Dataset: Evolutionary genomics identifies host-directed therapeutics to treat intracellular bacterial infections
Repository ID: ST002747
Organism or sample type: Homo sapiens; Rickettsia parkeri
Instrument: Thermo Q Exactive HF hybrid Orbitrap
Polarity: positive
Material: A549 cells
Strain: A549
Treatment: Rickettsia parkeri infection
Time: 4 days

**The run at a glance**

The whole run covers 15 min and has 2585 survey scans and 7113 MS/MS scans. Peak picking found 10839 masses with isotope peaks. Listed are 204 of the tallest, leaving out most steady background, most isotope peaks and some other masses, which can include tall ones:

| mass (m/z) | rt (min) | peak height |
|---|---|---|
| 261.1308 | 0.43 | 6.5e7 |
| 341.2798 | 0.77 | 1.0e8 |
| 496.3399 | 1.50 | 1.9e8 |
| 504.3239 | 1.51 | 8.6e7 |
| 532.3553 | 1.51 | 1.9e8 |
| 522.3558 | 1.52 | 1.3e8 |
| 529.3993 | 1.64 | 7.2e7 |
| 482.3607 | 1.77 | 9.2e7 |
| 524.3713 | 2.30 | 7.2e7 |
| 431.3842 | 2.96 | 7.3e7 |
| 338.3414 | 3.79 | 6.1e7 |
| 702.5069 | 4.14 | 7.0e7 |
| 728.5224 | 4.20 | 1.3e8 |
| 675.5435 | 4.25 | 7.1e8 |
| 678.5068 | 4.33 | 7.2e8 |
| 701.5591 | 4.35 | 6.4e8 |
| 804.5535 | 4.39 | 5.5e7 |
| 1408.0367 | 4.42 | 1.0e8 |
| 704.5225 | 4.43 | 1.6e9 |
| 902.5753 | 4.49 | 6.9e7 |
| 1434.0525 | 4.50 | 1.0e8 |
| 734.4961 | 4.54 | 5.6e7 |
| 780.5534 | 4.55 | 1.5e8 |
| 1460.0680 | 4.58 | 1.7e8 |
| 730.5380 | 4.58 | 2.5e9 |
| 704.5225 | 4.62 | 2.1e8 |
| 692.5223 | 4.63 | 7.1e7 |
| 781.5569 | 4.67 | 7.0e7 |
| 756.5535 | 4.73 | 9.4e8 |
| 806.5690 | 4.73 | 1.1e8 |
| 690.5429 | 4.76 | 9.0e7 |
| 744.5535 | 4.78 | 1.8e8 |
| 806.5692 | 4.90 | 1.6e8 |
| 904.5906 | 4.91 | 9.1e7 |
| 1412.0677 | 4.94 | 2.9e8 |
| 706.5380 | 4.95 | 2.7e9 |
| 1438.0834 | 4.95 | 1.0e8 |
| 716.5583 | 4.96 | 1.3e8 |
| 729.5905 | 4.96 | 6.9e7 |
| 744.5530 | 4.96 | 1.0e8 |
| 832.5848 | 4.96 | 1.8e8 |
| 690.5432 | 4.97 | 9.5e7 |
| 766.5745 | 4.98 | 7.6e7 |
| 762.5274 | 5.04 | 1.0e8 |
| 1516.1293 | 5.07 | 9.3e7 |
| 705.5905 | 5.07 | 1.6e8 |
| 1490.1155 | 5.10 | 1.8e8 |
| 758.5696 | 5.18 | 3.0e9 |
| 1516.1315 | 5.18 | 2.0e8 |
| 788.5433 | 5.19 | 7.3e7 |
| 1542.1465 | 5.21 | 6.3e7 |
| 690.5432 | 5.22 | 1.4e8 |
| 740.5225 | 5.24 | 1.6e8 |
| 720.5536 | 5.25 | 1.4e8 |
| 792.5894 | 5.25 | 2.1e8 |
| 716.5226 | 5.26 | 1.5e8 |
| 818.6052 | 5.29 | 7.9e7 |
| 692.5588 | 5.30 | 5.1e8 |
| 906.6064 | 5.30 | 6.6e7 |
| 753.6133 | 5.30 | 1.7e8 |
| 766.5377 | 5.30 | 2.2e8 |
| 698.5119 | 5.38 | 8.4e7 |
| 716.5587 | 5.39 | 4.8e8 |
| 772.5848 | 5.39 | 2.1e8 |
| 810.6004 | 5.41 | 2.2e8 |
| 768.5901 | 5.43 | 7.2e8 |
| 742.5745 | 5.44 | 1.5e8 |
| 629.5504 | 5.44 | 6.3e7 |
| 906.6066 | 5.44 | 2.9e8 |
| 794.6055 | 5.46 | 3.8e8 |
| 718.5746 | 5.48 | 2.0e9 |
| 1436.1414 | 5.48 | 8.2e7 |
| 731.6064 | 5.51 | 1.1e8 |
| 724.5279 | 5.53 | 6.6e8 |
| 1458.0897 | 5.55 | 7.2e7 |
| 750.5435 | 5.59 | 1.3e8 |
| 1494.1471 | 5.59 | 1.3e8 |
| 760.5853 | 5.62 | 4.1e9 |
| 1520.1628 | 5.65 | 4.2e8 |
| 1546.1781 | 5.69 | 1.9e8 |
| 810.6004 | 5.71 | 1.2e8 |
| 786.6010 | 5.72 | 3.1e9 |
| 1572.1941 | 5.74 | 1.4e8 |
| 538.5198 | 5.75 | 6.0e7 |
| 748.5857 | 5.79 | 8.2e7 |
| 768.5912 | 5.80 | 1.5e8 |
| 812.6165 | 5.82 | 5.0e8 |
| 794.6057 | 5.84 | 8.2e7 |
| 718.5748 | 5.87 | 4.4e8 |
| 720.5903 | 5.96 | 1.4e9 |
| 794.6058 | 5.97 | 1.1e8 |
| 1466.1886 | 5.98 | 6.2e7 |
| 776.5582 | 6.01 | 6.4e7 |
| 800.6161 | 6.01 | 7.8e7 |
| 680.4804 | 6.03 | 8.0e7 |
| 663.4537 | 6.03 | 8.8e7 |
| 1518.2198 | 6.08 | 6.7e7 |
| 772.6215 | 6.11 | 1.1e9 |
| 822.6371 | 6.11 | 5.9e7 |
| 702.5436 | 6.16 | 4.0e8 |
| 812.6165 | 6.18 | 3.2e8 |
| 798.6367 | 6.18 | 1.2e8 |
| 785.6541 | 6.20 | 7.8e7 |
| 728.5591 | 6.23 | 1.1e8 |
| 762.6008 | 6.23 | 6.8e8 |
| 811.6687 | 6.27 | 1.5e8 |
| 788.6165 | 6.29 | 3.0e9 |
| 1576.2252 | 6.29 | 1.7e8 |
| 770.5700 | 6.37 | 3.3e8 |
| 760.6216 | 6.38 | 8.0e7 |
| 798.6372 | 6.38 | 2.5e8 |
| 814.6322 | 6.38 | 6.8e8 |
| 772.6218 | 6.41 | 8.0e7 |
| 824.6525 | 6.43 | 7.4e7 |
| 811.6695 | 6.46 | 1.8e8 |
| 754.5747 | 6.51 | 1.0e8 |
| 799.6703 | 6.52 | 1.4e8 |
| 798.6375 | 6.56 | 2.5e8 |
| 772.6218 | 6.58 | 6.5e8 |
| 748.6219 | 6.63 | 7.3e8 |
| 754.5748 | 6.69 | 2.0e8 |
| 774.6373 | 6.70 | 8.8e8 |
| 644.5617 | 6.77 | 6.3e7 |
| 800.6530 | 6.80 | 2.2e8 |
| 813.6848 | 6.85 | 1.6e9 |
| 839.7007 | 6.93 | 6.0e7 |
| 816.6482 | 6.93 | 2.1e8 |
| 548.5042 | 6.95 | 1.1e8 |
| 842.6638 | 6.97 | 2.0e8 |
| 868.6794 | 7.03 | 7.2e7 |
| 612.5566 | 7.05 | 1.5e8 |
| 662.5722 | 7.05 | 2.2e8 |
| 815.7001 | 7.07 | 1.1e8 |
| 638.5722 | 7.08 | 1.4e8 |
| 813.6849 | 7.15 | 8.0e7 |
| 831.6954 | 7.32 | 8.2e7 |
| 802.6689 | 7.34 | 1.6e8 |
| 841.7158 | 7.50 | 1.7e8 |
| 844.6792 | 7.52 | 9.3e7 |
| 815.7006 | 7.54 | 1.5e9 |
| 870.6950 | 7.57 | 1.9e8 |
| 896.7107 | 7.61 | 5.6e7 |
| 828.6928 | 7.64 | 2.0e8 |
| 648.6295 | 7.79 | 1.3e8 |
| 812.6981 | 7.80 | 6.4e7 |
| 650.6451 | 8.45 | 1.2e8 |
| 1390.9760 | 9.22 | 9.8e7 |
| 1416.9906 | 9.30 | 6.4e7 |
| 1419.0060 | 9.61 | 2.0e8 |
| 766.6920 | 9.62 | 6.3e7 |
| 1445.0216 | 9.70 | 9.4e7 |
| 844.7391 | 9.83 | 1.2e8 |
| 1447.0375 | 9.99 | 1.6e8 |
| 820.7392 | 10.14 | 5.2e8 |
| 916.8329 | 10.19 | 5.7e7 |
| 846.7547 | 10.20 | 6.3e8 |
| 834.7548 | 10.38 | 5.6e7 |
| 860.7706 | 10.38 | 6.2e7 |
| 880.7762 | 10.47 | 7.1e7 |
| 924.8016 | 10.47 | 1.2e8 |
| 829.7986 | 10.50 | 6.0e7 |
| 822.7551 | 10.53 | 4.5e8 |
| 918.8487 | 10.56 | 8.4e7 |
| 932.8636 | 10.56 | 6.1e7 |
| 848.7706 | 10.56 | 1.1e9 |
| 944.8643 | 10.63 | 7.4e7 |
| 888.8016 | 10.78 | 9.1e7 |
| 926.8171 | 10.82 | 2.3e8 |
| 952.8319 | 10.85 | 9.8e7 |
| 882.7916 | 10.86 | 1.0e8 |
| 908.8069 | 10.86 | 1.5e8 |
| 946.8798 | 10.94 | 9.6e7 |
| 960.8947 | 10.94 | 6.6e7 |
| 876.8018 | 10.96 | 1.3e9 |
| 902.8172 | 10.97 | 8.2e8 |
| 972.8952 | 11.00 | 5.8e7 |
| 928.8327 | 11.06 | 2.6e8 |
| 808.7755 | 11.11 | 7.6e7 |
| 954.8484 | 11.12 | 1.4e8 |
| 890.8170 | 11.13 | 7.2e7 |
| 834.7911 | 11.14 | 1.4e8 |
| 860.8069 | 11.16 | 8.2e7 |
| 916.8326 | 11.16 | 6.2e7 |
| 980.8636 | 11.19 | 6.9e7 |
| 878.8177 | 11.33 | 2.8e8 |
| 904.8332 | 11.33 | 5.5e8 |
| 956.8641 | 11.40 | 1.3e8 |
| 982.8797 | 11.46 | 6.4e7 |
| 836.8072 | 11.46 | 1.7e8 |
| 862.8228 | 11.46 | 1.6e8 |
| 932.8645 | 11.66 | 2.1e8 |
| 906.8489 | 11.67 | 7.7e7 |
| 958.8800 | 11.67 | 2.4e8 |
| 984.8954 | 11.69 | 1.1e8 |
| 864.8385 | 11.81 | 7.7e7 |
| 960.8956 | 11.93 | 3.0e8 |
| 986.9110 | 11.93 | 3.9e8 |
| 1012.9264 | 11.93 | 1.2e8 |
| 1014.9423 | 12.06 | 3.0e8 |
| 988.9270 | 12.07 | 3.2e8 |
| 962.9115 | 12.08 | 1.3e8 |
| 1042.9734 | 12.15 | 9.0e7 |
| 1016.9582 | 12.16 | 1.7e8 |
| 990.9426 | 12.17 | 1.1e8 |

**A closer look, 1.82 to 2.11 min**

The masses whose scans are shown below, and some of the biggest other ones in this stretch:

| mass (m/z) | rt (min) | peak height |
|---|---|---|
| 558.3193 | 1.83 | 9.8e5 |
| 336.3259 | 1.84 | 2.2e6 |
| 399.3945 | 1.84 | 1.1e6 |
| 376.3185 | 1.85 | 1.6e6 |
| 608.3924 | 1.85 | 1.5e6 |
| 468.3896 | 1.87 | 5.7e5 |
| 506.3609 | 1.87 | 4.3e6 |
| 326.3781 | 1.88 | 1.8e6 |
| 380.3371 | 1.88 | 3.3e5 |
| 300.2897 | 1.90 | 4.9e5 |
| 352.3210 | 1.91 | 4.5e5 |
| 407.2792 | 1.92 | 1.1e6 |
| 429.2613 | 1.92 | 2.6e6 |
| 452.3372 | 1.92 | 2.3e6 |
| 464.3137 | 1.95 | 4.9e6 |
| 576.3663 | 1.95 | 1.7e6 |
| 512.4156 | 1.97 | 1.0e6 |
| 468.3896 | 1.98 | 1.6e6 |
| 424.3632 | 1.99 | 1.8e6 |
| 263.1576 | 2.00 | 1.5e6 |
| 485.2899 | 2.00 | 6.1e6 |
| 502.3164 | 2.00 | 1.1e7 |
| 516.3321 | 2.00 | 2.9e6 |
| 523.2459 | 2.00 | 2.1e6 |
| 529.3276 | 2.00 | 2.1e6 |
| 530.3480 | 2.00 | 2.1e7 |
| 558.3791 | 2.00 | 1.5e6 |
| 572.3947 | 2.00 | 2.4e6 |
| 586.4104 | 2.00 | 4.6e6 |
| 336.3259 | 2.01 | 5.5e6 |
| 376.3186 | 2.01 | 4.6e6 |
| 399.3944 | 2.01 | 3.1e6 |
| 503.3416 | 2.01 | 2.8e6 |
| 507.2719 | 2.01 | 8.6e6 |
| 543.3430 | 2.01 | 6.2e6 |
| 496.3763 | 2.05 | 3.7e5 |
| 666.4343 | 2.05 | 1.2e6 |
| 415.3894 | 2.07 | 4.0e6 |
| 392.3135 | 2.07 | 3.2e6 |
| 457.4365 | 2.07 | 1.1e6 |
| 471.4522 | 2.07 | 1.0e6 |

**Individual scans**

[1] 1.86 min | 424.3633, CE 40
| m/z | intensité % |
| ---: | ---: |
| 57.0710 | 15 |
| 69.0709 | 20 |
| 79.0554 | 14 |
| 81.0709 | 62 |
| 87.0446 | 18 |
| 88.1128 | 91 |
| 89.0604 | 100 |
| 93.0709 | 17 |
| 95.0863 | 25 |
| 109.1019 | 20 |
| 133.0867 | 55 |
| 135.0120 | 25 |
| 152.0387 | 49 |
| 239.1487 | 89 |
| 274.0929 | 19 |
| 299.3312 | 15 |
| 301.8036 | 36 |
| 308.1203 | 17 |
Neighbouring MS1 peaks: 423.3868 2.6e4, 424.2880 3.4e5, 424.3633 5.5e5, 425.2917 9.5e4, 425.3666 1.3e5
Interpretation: Ion formula probably C22H50NO6+.

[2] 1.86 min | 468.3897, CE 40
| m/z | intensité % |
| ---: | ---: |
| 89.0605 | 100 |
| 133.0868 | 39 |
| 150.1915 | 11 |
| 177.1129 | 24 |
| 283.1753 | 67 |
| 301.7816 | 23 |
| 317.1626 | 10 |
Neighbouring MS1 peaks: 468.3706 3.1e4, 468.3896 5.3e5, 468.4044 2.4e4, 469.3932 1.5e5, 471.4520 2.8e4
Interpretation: Likely formula C24H50O7 ([M+NH4]+, ion C24H54NO7+). Class: Organooxygen compounds.
Possible structures for C24H50O7 [M+NH4]+ (probability): Hexaethylene glycol monododecyl ether, CCCCCCCCCCCCOCCOCCOCCOCCOCCOCCO: 9%; CCCCCCCCCCC(C)OCCOCCOCCOCCOCCOCCO (in silico): 5%; CCCCCCCC(CCCC)OCCOCCOCCOCCOCCOCCO: 4%; not listed: 82%

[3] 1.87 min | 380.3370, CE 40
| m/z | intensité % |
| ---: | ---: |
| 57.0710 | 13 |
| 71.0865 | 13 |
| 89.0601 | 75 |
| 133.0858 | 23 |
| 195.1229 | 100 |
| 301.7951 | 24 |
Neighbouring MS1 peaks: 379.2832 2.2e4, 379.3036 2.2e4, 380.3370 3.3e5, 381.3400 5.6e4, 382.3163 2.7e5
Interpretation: Likely 3,6,9,12-Tetraoxatetracosan-1-ol, CCCCCCCCCCCCOCCOCCOCCOCCO or a close isomer (C20H42O5, [M+NH4]+). A better scan would help confirm this.

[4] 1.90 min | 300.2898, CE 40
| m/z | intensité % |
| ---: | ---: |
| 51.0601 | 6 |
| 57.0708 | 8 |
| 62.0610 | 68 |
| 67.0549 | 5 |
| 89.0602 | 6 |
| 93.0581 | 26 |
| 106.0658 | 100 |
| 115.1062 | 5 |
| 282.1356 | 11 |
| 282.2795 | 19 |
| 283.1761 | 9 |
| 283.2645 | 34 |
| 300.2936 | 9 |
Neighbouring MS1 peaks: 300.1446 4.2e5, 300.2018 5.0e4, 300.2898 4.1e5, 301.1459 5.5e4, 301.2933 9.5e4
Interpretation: Precursor loses NH3 to 283.2645. Composition C18H38NO2+; not identified further. The spectrum may be mixed.

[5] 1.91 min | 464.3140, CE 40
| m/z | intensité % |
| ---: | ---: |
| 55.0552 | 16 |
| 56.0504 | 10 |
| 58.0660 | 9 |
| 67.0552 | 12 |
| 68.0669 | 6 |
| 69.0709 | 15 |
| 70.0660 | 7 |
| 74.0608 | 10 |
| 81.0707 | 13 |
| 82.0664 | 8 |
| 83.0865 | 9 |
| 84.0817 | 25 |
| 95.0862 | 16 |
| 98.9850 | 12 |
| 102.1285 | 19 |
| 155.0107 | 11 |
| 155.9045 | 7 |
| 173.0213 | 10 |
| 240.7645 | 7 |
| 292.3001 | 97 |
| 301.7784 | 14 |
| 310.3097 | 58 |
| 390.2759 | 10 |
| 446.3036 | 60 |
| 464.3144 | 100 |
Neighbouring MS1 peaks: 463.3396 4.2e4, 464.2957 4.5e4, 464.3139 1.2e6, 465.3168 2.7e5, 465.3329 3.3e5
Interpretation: Assigned product ions: 102.1285 C6H16N+, 84.0817 C5H10N+, 55.0552 C4H7+. Composition C23H47NO6P+; not identified further.

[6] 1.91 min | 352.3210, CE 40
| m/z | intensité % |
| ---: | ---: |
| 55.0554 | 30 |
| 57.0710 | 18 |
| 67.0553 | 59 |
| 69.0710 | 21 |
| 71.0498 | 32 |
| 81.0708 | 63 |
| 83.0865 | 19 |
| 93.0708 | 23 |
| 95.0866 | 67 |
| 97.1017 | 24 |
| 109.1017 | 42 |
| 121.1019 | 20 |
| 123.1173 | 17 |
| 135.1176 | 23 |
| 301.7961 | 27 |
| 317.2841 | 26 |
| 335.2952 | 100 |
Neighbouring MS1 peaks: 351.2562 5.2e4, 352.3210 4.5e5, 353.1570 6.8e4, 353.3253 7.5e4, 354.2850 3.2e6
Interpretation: Fragment formulas: 95.0866 C7H11+, 81.0708 C6H9+, 67.0553 C5H7+. Composition C22H42NO2+; not identified further. Class: Fatty Acyls.

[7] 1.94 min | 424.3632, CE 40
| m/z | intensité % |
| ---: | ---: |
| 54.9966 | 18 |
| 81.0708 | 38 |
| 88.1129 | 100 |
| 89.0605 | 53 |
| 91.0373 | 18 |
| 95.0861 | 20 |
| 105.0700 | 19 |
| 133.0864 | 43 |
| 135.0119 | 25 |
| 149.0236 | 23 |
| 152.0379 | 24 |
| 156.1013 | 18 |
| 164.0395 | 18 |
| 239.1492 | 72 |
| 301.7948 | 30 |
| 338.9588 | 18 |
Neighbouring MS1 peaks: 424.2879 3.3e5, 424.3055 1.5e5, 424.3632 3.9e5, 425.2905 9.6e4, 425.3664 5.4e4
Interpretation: Peaks explained: 105.0700 C8H9+, 95.0861 C7H11+, 81.0708 C6H9+. Ion formula probably C22H50NO6+. The spectrum may be mixed.

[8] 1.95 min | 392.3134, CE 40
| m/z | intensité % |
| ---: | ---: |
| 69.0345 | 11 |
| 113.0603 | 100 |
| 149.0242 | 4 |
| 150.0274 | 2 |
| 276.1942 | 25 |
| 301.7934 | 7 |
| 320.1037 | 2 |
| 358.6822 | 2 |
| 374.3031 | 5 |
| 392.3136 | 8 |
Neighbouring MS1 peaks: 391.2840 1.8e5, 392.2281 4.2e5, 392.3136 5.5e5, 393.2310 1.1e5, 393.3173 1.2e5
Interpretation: Low-mass fragments fit 113.0603 C6H9O2+, 69.0345 C4H5O+. Tentative formulas, best first: C19H42N3O5+ 0.42. The spectrum may be mixed.

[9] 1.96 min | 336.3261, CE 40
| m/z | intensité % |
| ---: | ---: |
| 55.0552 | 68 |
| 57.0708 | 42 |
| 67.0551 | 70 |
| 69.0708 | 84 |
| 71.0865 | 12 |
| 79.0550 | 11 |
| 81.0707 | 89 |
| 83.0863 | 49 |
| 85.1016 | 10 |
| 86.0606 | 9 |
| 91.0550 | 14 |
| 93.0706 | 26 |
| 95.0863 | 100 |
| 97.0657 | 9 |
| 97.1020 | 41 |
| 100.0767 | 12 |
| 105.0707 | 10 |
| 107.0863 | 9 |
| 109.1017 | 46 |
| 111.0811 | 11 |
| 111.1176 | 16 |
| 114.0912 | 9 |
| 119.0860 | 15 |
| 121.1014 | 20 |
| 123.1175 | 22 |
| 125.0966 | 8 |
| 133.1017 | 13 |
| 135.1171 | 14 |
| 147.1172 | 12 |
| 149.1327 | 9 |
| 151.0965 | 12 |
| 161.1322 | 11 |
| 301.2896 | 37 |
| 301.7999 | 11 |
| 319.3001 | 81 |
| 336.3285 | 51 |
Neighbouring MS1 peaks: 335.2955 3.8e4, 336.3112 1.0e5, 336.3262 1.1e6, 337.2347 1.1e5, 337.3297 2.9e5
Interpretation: Assigned ions: 95.0863 C7H11+, 81.0707 C6H9+, 69.0708 C5H9+, 67.0551 C5H7+. A weak lead: FA 22:2 amide, C22H41NO, [M+H]+.

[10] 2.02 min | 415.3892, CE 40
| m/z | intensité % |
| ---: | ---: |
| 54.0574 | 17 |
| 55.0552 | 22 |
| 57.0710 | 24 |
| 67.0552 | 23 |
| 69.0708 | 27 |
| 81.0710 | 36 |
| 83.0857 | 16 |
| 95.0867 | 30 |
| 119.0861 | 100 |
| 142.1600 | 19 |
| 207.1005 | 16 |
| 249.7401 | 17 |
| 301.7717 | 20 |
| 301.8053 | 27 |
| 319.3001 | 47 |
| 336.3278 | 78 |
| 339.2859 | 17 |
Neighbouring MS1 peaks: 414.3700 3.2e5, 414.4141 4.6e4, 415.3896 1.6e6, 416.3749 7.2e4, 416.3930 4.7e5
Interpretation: Low-mass fragments fit 142.1600 C9H20N+, 119.0861 C9H11+, 95.0867 C7H11+, 69.0708 C5H9+, 67.0552 C5H7+.

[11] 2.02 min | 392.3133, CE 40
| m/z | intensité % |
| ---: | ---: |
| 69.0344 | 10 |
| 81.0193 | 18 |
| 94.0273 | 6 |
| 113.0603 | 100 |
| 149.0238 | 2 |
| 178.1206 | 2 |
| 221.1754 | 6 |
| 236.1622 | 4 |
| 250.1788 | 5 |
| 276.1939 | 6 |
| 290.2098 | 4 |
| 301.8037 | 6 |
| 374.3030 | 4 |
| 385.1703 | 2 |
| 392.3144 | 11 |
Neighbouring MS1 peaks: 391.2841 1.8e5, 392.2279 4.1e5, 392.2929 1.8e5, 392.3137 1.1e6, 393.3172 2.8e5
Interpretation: Low-mass fragments fit 113.0603 C6H9O2+, 69.0344 C4H5O+. Tentative formulas, best first: C19H42N3O5+ 0.31.

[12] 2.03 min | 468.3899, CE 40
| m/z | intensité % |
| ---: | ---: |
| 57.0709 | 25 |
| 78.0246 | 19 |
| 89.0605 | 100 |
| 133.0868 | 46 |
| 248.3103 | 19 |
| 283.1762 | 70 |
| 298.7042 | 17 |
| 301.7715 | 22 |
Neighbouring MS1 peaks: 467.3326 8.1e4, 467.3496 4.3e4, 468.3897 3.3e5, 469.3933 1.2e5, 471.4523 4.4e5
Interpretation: Likely formula C24H50O7 ([M+NH4]+, ion C24H54NO7+). Class: Organooxygen compounds.
Possible structures for C24H50O7 [M+NH4]+ (probability): Hexaethylene glycol monododecyl ether, CCCCCCCCCCCCOCCOCCOCCOCCOCCOCCO: 14%; CCCCCCCCCCC(C)OCCOCCOCCOCCOCCOCCO (in silico): 10%; CC(C)CC(C)CC(CC(C)C)OCCOCCOCCOCCOCCOCCO: 5%; not listed: 71%

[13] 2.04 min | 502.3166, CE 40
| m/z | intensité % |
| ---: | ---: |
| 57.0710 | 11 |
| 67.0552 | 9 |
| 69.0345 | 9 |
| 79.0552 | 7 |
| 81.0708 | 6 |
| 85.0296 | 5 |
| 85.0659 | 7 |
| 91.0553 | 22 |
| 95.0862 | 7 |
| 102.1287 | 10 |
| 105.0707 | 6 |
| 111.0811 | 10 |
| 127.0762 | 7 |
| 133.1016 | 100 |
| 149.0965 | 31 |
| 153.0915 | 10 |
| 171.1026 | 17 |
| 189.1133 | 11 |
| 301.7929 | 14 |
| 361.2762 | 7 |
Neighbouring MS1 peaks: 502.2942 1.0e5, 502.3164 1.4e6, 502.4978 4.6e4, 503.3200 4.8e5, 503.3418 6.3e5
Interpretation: Fragment formulas: 149.0965 C10H13O+, 133.1016 C10H13+. [M+NH4]+ of C29H40O6, probably CCCc1ccc(C2OC(C(O)CO)C3OC(c4ccc(CCC)cc4)OC(CCC)C3O2)cc1. Class: Benzene and substituted derivatives.
Possible structures for C29H40O6 [M+NH4]+ (probability): CCCc1ccc(C2OC(C(O)CO)C3OC(c4ccc(CCC)cc4)OC(CCC)C3O2)cc1: 78%; not listed: 22%

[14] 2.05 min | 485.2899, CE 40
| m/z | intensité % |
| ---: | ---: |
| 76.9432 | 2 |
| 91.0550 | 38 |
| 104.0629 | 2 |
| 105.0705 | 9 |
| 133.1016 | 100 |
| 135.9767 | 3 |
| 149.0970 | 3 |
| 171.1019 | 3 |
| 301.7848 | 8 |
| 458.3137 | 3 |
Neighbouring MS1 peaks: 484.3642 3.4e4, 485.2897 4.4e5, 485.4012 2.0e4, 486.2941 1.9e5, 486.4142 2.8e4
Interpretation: Appears at about the same time as scan 13, and together they fit one molecule, C29H40O6, as [M+NH4]+ there and [M+H]+ here. Fragments: 133.1016 C10H13+, 105.0705 C8H9+, 91.0550 C7H7+. [M+H]+ of C29H40O6, probably CCCc1ccc(C2OC(C(O)CO)C3OC(c4ccc(CCC)cc4)OC(CCC)C3O2)cc1. Class: Benzene and substituted derivatives.
Possible structures for C29H40O6 [M+H]+ (probability): CCCc1ccc(C2OC(C(O)CO)C3OC(c4ccc(CCC)cc4)OC(CCC)C3O2)cc1: 87%; not listed: 13%

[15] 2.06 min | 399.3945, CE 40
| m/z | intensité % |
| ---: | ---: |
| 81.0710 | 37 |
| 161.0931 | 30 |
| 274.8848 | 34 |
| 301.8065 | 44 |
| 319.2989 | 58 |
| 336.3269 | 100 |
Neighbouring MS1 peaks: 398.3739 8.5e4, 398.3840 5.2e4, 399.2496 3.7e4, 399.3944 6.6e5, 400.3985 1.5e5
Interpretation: Ion formula probably C24H51N2O2+. Much of the strong signal is not assigned to this ion.

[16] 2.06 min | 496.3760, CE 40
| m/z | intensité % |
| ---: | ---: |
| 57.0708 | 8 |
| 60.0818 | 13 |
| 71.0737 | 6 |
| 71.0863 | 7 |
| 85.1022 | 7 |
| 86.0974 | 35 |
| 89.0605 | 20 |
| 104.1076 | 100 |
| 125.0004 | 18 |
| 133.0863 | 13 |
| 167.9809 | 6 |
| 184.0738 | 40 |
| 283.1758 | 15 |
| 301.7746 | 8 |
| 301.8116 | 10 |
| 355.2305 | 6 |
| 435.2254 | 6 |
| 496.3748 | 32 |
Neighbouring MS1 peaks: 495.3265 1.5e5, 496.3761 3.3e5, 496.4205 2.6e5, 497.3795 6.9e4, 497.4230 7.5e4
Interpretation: Likely the lipid LPC O-17:0 (C25H54NO6P, [M+H]+). The spectrum may be mixed.

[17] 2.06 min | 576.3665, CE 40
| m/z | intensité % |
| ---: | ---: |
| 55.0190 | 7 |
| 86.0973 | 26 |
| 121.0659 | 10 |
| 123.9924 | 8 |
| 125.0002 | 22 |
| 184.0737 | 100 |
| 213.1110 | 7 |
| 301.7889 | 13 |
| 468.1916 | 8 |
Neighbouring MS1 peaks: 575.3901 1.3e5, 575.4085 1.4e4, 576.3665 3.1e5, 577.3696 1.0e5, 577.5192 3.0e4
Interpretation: A weak lead: PC 21:1;O, C29H56NO9P, [M+H-H2O]+.

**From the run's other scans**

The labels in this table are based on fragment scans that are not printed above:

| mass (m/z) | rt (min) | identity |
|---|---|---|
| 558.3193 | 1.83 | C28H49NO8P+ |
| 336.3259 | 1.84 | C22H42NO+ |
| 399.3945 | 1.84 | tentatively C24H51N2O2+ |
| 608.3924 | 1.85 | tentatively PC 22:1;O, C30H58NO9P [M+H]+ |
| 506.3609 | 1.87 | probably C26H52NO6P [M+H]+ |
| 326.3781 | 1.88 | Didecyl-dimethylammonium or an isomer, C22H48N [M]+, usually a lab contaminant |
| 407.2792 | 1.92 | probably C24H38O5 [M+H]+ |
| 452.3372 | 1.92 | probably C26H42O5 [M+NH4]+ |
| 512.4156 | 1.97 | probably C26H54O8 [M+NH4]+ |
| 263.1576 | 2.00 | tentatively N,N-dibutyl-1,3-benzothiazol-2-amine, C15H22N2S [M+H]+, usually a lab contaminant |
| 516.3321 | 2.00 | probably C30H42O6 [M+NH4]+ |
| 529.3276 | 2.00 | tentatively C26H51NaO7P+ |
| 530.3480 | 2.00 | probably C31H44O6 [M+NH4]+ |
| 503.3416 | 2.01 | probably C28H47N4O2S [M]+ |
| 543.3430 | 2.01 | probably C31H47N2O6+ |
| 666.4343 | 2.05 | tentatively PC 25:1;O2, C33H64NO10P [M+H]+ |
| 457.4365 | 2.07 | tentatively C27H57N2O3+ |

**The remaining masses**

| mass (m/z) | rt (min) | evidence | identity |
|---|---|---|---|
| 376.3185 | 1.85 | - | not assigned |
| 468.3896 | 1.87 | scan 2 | probably C24H50O7 [M+NH4]+ |
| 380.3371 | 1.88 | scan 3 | likely 3,6,9,12-Tetraoxatetracosan-1-ol or an isomer, C20H42O5 [M+NH4]+, usually a lab contaminant |
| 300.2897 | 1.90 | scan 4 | probably C18H38NO2+ (the spectrum may be mixed) |
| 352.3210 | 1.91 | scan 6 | C22H42NO2+ |
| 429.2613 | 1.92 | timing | probably [M+Na]+ of the molecule that gives 407.2792 (C24H38O5) |
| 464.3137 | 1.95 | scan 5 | probably C23H47NO6P+ |
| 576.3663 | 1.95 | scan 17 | tentatively PC 21:1;O, C29H56NO9P [M+H-H2O]+ |
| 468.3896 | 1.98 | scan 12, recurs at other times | probably C24H50O7 [M+NH4]+ (perhaps background, or a peak's tail) |
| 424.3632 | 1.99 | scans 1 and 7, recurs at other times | tentatively C22H50NO6+ (perhaps background, or a peak's tail) |
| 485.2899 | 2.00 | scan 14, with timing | probably [M+H]+ of the molecule that gives 502.3164 (C29H40O6) |
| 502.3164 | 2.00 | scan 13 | likely CCCc1ccc(C2OC(C(O)CO)C3OC(c4ccc(CCC)cc4)OC(CCC)C3O2)cc1, C29H40O6 [M+NH4]+ |
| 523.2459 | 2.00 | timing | probably [M+K]+ of the molecule that gives 502.3164 (C29H40O6) |
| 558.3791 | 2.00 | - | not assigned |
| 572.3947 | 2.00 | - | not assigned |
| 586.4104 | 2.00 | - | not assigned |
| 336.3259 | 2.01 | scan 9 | tentatively FA 22:2 amide, C22H41NO [M+H]+, usually a lab contaminant |
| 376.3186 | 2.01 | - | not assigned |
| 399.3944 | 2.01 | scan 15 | tentatively C24H51N2O2+ (the spectrum may be mixed) |
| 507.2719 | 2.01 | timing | probably [M+Na]+ of the molecule that gives 502.3164 (C29H40O6) |
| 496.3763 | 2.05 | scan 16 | likely LPC O-17:0, C25H54NO6P [M+H]+ (the spectrum may be mixed) |
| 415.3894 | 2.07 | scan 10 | not assigned |
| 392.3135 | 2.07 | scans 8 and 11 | not assigned |
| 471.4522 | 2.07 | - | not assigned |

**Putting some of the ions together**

- At 1.92 min, 2 masses probably come from one molecule, C24H38O5: 407.2792 [M+H]+ and 429.2613 [M+Na]+.
- At 2.00 min, 4 masses probably come from one molecule, likely CCCc1ccc(C2OC(C(O)CO)C3OC(c4ccc(CCC)cc4)OC(CCC)C3O2)cc1 (C29H40O6): 502.3164 [M+NH4]+, 485.2899 [M+H]+, 507.2719 [M+Na]+ and 523.2459 [M+K]+.